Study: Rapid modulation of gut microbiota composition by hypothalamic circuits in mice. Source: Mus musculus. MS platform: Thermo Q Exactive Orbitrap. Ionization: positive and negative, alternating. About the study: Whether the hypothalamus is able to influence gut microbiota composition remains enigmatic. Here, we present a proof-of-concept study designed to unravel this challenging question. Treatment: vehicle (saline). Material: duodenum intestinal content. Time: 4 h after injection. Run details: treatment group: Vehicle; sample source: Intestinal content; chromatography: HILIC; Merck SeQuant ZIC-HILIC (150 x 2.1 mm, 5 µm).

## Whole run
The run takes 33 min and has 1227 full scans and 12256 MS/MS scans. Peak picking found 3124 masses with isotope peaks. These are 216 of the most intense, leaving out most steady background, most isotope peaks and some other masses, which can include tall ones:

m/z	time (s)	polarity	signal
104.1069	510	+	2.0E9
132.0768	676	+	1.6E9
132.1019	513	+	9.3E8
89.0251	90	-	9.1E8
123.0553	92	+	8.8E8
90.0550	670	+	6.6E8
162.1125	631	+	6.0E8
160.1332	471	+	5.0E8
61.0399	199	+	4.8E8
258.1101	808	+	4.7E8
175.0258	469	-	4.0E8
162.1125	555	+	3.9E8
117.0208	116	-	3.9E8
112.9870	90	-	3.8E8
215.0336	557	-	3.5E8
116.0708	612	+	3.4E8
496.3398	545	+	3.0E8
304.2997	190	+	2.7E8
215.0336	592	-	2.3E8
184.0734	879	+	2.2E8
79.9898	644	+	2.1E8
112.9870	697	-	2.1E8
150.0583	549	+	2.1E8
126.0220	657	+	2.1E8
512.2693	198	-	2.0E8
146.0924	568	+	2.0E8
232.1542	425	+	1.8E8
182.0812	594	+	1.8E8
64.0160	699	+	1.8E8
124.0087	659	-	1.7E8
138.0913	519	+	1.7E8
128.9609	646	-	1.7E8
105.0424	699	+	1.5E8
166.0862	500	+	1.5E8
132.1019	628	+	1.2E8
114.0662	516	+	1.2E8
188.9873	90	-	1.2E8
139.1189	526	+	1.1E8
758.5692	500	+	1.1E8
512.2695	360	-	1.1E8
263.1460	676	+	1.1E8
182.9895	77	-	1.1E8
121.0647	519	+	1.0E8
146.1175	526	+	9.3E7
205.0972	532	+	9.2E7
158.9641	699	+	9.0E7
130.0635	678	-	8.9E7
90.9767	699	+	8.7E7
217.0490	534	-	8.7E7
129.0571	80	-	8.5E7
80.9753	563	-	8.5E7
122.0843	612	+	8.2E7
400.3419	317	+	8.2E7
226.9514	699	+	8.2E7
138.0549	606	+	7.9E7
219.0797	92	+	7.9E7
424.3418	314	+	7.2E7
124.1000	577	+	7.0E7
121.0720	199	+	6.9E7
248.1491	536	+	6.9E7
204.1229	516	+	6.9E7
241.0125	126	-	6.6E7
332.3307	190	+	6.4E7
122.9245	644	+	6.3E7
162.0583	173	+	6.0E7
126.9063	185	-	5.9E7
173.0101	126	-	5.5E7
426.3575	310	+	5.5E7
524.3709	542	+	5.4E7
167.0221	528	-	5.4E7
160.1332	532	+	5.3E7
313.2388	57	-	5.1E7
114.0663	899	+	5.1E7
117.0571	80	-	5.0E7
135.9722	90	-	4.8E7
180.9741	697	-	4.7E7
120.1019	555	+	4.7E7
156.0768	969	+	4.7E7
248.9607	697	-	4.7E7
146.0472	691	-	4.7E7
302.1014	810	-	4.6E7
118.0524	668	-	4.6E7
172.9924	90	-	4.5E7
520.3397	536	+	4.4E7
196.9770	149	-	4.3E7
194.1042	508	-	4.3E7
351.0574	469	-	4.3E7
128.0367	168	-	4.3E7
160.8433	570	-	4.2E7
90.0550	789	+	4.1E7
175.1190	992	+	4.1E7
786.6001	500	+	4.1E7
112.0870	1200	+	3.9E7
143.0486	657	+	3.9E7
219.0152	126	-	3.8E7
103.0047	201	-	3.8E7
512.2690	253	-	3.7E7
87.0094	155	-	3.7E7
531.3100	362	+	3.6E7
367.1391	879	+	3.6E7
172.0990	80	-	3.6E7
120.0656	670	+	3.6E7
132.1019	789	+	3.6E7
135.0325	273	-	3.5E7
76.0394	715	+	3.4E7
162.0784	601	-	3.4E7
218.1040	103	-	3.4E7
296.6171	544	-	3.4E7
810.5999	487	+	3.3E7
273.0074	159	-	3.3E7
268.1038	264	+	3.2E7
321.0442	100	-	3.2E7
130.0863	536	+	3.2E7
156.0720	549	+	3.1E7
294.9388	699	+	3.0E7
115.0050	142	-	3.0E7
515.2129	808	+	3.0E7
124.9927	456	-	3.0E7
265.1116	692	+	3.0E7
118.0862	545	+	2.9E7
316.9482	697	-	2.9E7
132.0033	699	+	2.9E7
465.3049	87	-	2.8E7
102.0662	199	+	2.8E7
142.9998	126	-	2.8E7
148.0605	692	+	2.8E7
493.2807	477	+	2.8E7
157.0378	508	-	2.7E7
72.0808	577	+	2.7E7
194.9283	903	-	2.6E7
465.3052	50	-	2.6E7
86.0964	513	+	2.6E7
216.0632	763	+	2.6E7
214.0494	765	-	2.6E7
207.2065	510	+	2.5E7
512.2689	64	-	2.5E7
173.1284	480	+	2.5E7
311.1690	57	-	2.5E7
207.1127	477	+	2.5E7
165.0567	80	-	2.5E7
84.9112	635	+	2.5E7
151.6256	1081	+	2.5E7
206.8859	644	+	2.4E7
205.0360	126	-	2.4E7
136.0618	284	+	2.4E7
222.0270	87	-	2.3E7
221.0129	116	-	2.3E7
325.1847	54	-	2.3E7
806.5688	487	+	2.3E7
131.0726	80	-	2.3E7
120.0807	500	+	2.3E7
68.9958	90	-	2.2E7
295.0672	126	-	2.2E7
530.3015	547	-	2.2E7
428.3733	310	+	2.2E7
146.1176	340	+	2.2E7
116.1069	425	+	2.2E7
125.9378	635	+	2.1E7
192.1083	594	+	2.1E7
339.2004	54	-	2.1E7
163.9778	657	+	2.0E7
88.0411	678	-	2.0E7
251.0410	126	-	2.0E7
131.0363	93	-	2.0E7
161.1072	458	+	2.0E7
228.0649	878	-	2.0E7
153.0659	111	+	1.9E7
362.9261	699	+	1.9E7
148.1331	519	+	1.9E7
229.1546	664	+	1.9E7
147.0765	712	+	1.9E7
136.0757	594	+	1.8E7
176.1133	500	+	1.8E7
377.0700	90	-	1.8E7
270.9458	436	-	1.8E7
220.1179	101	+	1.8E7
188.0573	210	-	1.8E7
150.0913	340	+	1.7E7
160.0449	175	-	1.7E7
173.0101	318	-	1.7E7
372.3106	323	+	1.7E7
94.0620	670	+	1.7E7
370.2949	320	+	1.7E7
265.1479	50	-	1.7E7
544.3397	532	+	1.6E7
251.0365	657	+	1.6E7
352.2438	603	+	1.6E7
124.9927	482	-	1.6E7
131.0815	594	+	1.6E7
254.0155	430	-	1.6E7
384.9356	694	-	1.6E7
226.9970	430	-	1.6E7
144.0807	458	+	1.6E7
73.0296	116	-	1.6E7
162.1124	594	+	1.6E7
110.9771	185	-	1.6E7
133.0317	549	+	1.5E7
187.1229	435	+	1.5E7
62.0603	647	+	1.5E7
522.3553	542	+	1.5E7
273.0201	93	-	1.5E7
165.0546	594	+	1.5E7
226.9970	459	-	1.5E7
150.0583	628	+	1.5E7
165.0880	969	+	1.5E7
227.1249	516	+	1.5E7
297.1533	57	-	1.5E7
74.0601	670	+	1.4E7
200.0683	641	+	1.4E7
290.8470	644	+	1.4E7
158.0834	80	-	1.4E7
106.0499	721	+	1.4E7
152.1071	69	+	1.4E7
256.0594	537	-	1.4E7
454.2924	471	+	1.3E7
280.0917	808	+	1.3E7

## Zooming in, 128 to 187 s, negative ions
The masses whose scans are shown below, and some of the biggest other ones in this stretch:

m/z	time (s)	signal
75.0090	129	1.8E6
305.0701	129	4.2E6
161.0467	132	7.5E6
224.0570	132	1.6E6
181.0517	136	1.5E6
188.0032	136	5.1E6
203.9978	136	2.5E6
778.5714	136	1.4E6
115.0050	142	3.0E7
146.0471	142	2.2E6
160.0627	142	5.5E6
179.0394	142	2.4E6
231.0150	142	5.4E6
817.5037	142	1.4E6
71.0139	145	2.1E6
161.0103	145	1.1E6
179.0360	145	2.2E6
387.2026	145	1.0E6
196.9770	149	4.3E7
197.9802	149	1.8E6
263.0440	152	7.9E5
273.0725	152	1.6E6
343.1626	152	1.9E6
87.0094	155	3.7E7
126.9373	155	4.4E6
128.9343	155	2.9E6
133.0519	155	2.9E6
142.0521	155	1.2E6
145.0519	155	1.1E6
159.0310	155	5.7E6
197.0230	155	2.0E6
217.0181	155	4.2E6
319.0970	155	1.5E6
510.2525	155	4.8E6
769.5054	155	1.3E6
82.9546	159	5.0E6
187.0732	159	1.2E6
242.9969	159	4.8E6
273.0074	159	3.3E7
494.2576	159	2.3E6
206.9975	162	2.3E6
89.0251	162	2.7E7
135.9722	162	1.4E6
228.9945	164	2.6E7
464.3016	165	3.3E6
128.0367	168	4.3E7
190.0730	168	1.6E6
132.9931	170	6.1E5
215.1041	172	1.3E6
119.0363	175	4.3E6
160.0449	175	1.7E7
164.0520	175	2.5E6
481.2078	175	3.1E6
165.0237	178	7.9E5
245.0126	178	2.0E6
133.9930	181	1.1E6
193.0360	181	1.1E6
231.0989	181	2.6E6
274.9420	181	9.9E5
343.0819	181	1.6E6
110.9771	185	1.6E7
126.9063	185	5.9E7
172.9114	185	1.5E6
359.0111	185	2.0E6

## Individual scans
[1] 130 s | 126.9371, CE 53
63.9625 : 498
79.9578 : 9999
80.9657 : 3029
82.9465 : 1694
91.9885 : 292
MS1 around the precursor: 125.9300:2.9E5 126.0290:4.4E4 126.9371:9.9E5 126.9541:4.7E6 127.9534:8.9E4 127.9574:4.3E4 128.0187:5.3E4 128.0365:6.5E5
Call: Reads as inorganic or metal-containing ion. Estimated probability 0.80. The spectrum may be mixed.

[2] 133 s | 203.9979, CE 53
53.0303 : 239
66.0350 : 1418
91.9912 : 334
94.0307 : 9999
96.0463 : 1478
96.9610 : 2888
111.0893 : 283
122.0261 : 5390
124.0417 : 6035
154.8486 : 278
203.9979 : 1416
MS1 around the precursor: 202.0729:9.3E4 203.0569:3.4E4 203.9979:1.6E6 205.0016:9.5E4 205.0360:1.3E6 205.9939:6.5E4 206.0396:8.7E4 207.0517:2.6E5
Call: Neutral losses: SO3 to 124.0417. Fragments with one fitting formula: 66.0350 C4H4N-. Formula: undetermined. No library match.

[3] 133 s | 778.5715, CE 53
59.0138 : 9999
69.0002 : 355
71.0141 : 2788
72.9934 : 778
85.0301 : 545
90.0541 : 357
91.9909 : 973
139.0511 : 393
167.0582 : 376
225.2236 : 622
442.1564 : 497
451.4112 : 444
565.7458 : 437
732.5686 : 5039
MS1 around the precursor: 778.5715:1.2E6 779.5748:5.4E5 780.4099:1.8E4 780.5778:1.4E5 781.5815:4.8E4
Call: Ion formula probably C41H80NO12-. Estimated probability 0.81.
Annotated peaks: 59.0138 = C2H3O2- | 71.0141 = C3H3O2- | 72.9934 = C2HO3- | 85.0301 = C4H5O2- | 225.2236 = C15H29O-

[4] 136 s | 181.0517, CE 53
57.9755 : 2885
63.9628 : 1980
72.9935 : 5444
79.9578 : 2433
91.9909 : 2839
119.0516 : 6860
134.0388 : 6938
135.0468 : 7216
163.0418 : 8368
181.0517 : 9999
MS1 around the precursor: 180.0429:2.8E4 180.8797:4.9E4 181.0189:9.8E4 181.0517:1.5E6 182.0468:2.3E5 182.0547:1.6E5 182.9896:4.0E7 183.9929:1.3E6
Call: Neutral losses: H2O to 163.0418, CH2O2 to 135.0468. Fragments with one fitting formula: 72.9935 C2HO3-. Formula: undetermined. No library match.

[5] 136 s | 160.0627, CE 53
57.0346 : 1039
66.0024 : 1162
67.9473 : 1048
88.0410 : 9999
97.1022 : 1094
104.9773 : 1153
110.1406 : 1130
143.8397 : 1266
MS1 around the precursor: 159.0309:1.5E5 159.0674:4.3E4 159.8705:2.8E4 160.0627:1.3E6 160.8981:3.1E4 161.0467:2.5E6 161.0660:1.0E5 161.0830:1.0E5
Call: Fragments with one fitting formula: 57.0346 C3H5O-. Formula: undetermined. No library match.

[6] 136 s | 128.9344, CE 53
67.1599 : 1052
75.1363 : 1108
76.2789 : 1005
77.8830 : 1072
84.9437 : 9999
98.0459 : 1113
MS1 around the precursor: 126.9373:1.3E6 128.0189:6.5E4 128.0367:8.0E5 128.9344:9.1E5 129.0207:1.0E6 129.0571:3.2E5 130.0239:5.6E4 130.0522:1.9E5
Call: Reads as inorganic or metal-containing ion. This scan alone may not settle the call. Estimated probability 0.78. The spectrum may be mixed.

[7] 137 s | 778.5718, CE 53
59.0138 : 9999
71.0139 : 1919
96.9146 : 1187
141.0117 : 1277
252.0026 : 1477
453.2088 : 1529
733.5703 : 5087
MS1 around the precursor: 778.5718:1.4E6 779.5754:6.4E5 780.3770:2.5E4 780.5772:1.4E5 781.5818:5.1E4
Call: Fragments with one fitting formula: 71.0139 C3H3O2-, 59.0138 C2H3O2-. Formula: undetermined. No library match.

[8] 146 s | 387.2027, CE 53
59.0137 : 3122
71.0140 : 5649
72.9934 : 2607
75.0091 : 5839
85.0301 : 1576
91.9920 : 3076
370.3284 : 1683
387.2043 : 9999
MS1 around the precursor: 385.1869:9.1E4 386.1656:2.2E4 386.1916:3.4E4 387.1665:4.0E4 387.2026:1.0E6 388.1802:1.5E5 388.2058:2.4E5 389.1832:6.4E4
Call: Ion C19H31O8-, likely [M-H]- of C19H32O8; structure open. Estimated probability 0.88.
Annotated peaks: 59.0137 = C2H3O2- | 71.0140 = C3H3O2- | 72.9934 = C2HO3- | 75.0091 = C2H3O3- | 85.0301 = C4H5O2- | 387.2043 = C19H31O8- (precursor)

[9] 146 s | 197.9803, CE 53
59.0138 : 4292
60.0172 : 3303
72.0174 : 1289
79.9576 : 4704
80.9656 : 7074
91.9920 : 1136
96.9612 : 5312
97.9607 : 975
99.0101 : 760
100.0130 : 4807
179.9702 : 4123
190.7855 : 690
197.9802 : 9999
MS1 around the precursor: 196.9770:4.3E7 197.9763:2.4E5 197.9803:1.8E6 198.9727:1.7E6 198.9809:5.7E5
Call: Reads as inorganic or metal-containing ion. This scan alone may not settle the call. Estimated probability 0.78.

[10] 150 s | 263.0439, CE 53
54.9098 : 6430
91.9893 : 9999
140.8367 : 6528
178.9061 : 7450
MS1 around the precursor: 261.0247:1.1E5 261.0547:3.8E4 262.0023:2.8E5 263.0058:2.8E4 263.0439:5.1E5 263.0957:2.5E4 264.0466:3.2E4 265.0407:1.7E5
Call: Ion formula probably C9H12ClN2O5-. Much of the strong signal is not assigned to this ion.

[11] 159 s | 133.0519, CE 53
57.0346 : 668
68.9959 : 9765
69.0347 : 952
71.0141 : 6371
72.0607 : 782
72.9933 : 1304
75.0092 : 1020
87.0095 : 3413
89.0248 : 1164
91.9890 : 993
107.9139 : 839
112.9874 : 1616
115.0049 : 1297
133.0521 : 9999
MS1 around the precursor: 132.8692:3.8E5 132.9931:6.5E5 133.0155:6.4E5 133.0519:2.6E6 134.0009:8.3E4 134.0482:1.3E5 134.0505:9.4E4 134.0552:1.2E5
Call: Neutral losses: C2H6O to 87.0095. Fragments with one fitting formula: 89.0248 C3H5O3-, 75.0092 C2H3O3-, 72.9933 C2HO3-, 71.0141 C3H3O2-, 69.0347 C4H5O-, 57.0346 C3H5O-. Formula: undetermined. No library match.

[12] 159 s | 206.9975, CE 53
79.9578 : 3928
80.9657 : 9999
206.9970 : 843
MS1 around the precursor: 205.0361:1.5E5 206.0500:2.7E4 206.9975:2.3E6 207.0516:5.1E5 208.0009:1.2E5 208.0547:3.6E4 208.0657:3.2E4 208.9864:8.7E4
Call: Reads as inorganic or metal-containing ion. Estimated probability 0.65.

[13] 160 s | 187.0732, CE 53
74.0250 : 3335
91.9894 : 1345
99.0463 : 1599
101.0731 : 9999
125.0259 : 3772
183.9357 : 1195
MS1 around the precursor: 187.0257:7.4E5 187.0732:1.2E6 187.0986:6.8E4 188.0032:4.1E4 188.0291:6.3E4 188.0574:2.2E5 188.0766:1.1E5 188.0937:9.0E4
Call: Neutral losses: C3H2O3 to 101.0731. Fragments with one fitting formula: 74.0250 C2H4NO2-. Formula: undetermined. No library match.

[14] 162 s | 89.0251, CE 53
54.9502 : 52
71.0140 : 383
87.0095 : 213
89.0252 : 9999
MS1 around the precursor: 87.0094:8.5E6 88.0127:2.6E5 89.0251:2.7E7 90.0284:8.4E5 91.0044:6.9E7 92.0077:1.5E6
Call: Ion C3H5O3-, likely [M-H]- of C3H6O3; structure open. Estimated probability 0.84.
Possible structures for C3H6O3 [M-H]- (probability): Dihydroxyacetone, O=C(CO)CO (0.07) | Lactic acid, CC(O)C(=O)O (0.07) | 1,1-dihydroxypropan-2-one, CC(=O)C(O)O (0.07) | prop-2-ene-1,1,2-triol, C=C(O)C(O)O (0.05) | 3,3-dihydroxypropanal, O=CCC(O)O (0.04) | something else (0.70)
Annotated peaks: 71.0140 = C3H3O2- (loss of H2O) | 89.0252 = C3H5O3- (precursor)

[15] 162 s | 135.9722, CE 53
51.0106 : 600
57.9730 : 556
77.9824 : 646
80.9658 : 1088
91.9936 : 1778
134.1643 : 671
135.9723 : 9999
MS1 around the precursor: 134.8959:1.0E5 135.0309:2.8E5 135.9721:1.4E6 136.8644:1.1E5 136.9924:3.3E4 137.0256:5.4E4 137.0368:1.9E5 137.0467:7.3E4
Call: Reads as inorganic or metal-containing ion. This scan alone may not settle the call. Estimated probability 0.78.

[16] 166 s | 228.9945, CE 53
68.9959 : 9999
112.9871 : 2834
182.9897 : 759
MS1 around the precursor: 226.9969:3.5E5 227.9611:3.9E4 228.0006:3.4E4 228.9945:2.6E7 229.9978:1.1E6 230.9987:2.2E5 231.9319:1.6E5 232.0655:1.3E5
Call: Ion formula probably C4H3F6O4-. Estimated probability 0.84.
Annotated peaks: 68.9959 = CF3- (loss of C3H3F3O4) | 182.9897 = C3HF6O2- (loss of CH2O2)

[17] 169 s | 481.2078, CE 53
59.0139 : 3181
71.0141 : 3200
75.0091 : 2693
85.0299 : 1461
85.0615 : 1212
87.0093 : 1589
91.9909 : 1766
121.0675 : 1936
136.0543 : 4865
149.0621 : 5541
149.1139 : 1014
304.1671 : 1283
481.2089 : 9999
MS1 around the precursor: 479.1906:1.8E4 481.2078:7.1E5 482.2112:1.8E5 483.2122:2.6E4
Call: Ion C24H33O10-, likely [M-H]- of C24H34O10; structure open.

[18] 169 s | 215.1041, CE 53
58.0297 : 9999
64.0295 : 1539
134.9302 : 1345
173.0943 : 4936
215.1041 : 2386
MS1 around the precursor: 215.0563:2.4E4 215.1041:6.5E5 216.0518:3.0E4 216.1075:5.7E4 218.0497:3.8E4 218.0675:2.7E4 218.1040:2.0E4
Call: [M-H]- of C9H16N2O4; best candidate, uncertain: 2,5-Bis(acetylamino)pentanoic acid, CC(=O)NCCCC(NC(C)=O)C(=O)O. Estimated probability 0.67. Likely class: Carboxylic acids and derivatives. This scan alone may not settle the call.
Possible structures for C9H16N2O4 [M-H]- (probability): 2,5-Bis(acetylamino)pentanoic acid, CC(=O)NCCCC(NC(C)=O)C(=O)O (0.67) | something else (0.33)
Annotated peaks: 58.0297 = C2H4NO- (loss of C7H11NO3) | 173.0943 = C7H13N2O3- (loss of C2H2O) | 215.1041 = C9H15N2O4- (precursor)

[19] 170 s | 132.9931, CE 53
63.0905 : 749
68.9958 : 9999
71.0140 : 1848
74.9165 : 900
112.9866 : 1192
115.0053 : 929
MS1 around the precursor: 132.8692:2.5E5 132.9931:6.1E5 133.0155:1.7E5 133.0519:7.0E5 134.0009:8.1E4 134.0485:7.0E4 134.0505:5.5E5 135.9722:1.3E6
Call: Fragments with one fitting formula: 71.0140 C3H3O2-. Formula: undetermined. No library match. The spectrum may be mixed.

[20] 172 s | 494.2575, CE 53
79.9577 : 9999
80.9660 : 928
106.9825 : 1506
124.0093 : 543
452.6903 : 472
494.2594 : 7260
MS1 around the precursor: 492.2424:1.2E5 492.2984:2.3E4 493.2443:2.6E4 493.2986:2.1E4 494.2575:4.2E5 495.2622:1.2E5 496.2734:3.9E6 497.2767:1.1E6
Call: Ion C26H40NO6S-, likely [M-H]- of C26H41NO6S; structure open. Estimated probability 0.88.
Possible structures for C26H41NO6S [M-H]- (probability): CC(=CCC(=O)NCCS(=O)(=O)O)C1CCC2C3C(O)CC4CC(=O)CCC4(C)C3CCC12C (0.06) | CC(CCC(=O)NCCS(=O)(=O)O)C1CCC2C3C=CC4CC(=O)CCC4(C)C3CC(O)C12C (in silico) (0.04) | something else (0.90)
Annotated peaks: 80.9660 = HO3S- | 494.2594 = C26H40NO6S- (precursor)

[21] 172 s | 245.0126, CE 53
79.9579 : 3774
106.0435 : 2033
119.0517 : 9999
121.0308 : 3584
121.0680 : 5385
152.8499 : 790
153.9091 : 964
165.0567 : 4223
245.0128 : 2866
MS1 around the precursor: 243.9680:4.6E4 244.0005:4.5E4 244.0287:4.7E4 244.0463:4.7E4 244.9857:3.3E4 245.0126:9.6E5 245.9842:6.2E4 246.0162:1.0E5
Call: Composition C9H9O6S-; not identified further. This scan alone may not settle the call.

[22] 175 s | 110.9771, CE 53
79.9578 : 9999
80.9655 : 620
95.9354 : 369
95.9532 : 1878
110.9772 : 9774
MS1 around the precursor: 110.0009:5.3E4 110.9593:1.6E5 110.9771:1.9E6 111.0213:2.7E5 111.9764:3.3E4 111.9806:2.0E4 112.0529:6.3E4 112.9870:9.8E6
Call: Reads as inorganic or metal-containing ion. Estimated probability 0.80.

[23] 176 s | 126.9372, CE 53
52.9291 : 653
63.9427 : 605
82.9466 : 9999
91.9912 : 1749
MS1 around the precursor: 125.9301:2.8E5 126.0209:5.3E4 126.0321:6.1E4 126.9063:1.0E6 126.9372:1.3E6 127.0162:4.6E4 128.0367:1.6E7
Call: Reads as inorganic or metal-containing ion. Estimated probability 0.65.

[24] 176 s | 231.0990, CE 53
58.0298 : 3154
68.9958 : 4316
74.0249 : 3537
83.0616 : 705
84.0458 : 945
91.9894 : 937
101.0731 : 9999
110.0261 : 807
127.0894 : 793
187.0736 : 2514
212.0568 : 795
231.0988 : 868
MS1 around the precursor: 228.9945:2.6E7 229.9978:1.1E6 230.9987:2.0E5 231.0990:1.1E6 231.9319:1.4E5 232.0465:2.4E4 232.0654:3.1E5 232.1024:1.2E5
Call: Ion C9H15N2O5-, likely [M-H]- of C9H16N2O5; structure open. Estimated probability 0.81. Likely class: Carboxylic acids and derivatives.
Possible structures for C9H16N2O5 [M-H]- (probability): 2-[[(2S)-2-acetamidopropanoyl]amino]-3-hydroxybutanoic acid, CC(=O)NC(C)C(=O)NC(C(=O)O)C(C)O (in silico) (0.20) | something else (0.80)
Annotated peaks: 58.0298 = C2H4NO- (loss of C7H11NO4) | 74.0249 = C2H4NO2- (loss of C7H11NO3) | 83.0616 = C4H7N2- (loss of C5H8O5) | 84.0458 = C4H6NO- (loss of C5H9NO4) | 101.0731 = C4H9N2O- (loss of C5H6O4) | 187.0736 = C7H11N2O4- (loss of C2H4O) | 231.0988 = C9H15N2O5- (precursor)

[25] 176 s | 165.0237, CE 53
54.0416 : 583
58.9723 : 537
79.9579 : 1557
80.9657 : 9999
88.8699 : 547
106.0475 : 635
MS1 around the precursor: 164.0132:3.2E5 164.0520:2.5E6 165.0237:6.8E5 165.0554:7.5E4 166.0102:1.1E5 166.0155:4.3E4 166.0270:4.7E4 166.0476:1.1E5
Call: Reads as inorganic or metal-containing ion. Estimated probability 0.65.

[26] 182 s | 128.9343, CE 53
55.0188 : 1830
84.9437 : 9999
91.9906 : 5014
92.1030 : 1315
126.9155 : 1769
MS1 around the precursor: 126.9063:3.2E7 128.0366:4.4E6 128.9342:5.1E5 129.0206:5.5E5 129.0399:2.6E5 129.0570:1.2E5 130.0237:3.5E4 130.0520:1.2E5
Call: Reads as inorganic or metal-containing ion. This scan alone may not settle the call. Estimated probability 0.78. The spectrum may be mixed.

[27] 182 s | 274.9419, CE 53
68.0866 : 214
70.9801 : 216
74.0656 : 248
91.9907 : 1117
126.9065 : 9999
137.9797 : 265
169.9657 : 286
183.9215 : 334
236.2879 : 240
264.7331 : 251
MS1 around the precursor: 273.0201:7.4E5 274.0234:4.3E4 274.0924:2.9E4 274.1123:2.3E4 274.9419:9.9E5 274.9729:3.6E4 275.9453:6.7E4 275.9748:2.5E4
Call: Reads as inorganic or metal-containing ion. Estimated probability 0.65.

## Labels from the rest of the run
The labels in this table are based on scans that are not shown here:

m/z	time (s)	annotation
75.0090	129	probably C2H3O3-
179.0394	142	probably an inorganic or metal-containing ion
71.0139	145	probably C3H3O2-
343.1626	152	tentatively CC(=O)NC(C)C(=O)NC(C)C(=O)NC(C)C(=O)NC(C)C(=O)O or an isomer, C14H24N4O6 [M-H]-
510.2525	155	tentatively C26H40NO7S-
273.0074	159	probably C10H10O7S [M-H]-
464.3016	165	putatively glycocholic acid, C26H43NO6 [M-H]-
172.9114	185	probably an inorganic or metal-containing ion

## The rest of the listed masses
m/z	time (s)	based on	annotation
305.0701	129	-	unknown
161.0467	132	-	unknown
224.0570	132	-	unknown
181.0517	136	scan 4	unknown
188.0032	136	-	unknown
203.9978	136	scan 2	unknown
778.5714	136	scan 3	tentatively C41H80NO12-
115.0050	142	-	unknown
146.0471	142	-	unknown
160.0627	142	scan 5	unknown
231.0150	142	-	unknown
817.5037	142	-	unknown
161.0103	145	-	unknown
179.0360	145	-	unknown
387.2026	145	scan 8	probably C19H32O8 [M-H]-
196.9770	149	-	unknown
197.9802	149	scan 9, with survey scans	probably an isotope peak of 196.9770
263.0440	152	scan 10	tentatively C9H12ClN2O5- (the spectrum may be mixed)
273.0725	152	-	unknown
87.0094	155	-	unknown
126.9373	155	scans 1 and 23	probably an inorganic or metal-containing ion
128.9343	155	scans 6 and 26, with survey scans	probably an isotope peak of 126.9373
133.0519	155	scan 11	unknown
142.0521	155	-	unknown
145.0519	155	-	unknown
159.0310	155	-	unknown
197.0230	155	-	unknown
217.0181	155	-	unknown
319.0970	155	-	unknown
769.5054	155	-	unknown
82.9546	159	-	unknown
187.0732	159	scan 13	unknown
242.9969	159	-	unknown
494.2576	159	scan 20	probably C26H41NO6S [M-H]-
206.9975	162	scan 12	probably an inorganic or metal-containing ion
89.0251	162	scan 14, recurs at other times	probably C3H6O3 [M-H]- (perhaps background, or a peak's tail)
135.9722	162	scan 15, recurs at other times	probably an inorganic or metal-containing ion (perhaps background, or a peak's tail)
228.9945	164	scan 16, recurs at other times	tentatively C4H3F6O4- (perhaps background, or a peak's tail)
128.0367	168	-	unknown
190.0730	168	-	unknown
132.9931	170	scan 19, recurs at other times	unknown (perhaps background, or a peak's tail)
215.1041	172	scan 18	tentatively 2,5-Bis(acetylamino)pentanoic acid, C9H16N2O4 [M-H]-
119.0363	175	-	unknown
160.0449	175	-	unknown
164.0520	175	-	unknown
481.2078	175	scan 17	probably C24H34O10 [M-H]-
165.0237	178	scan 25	probably an inorganic or metal-containing ion
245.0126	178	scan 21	probably C9H9O6S-
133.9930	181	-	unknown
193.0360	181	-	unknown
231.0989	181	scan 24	probably C9H16N2O5 [M-H]-
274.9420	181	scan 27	probably an inorganic or metal-containing ion
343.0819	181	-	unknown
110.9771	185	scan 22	probably an inorganic or metal-containing ion
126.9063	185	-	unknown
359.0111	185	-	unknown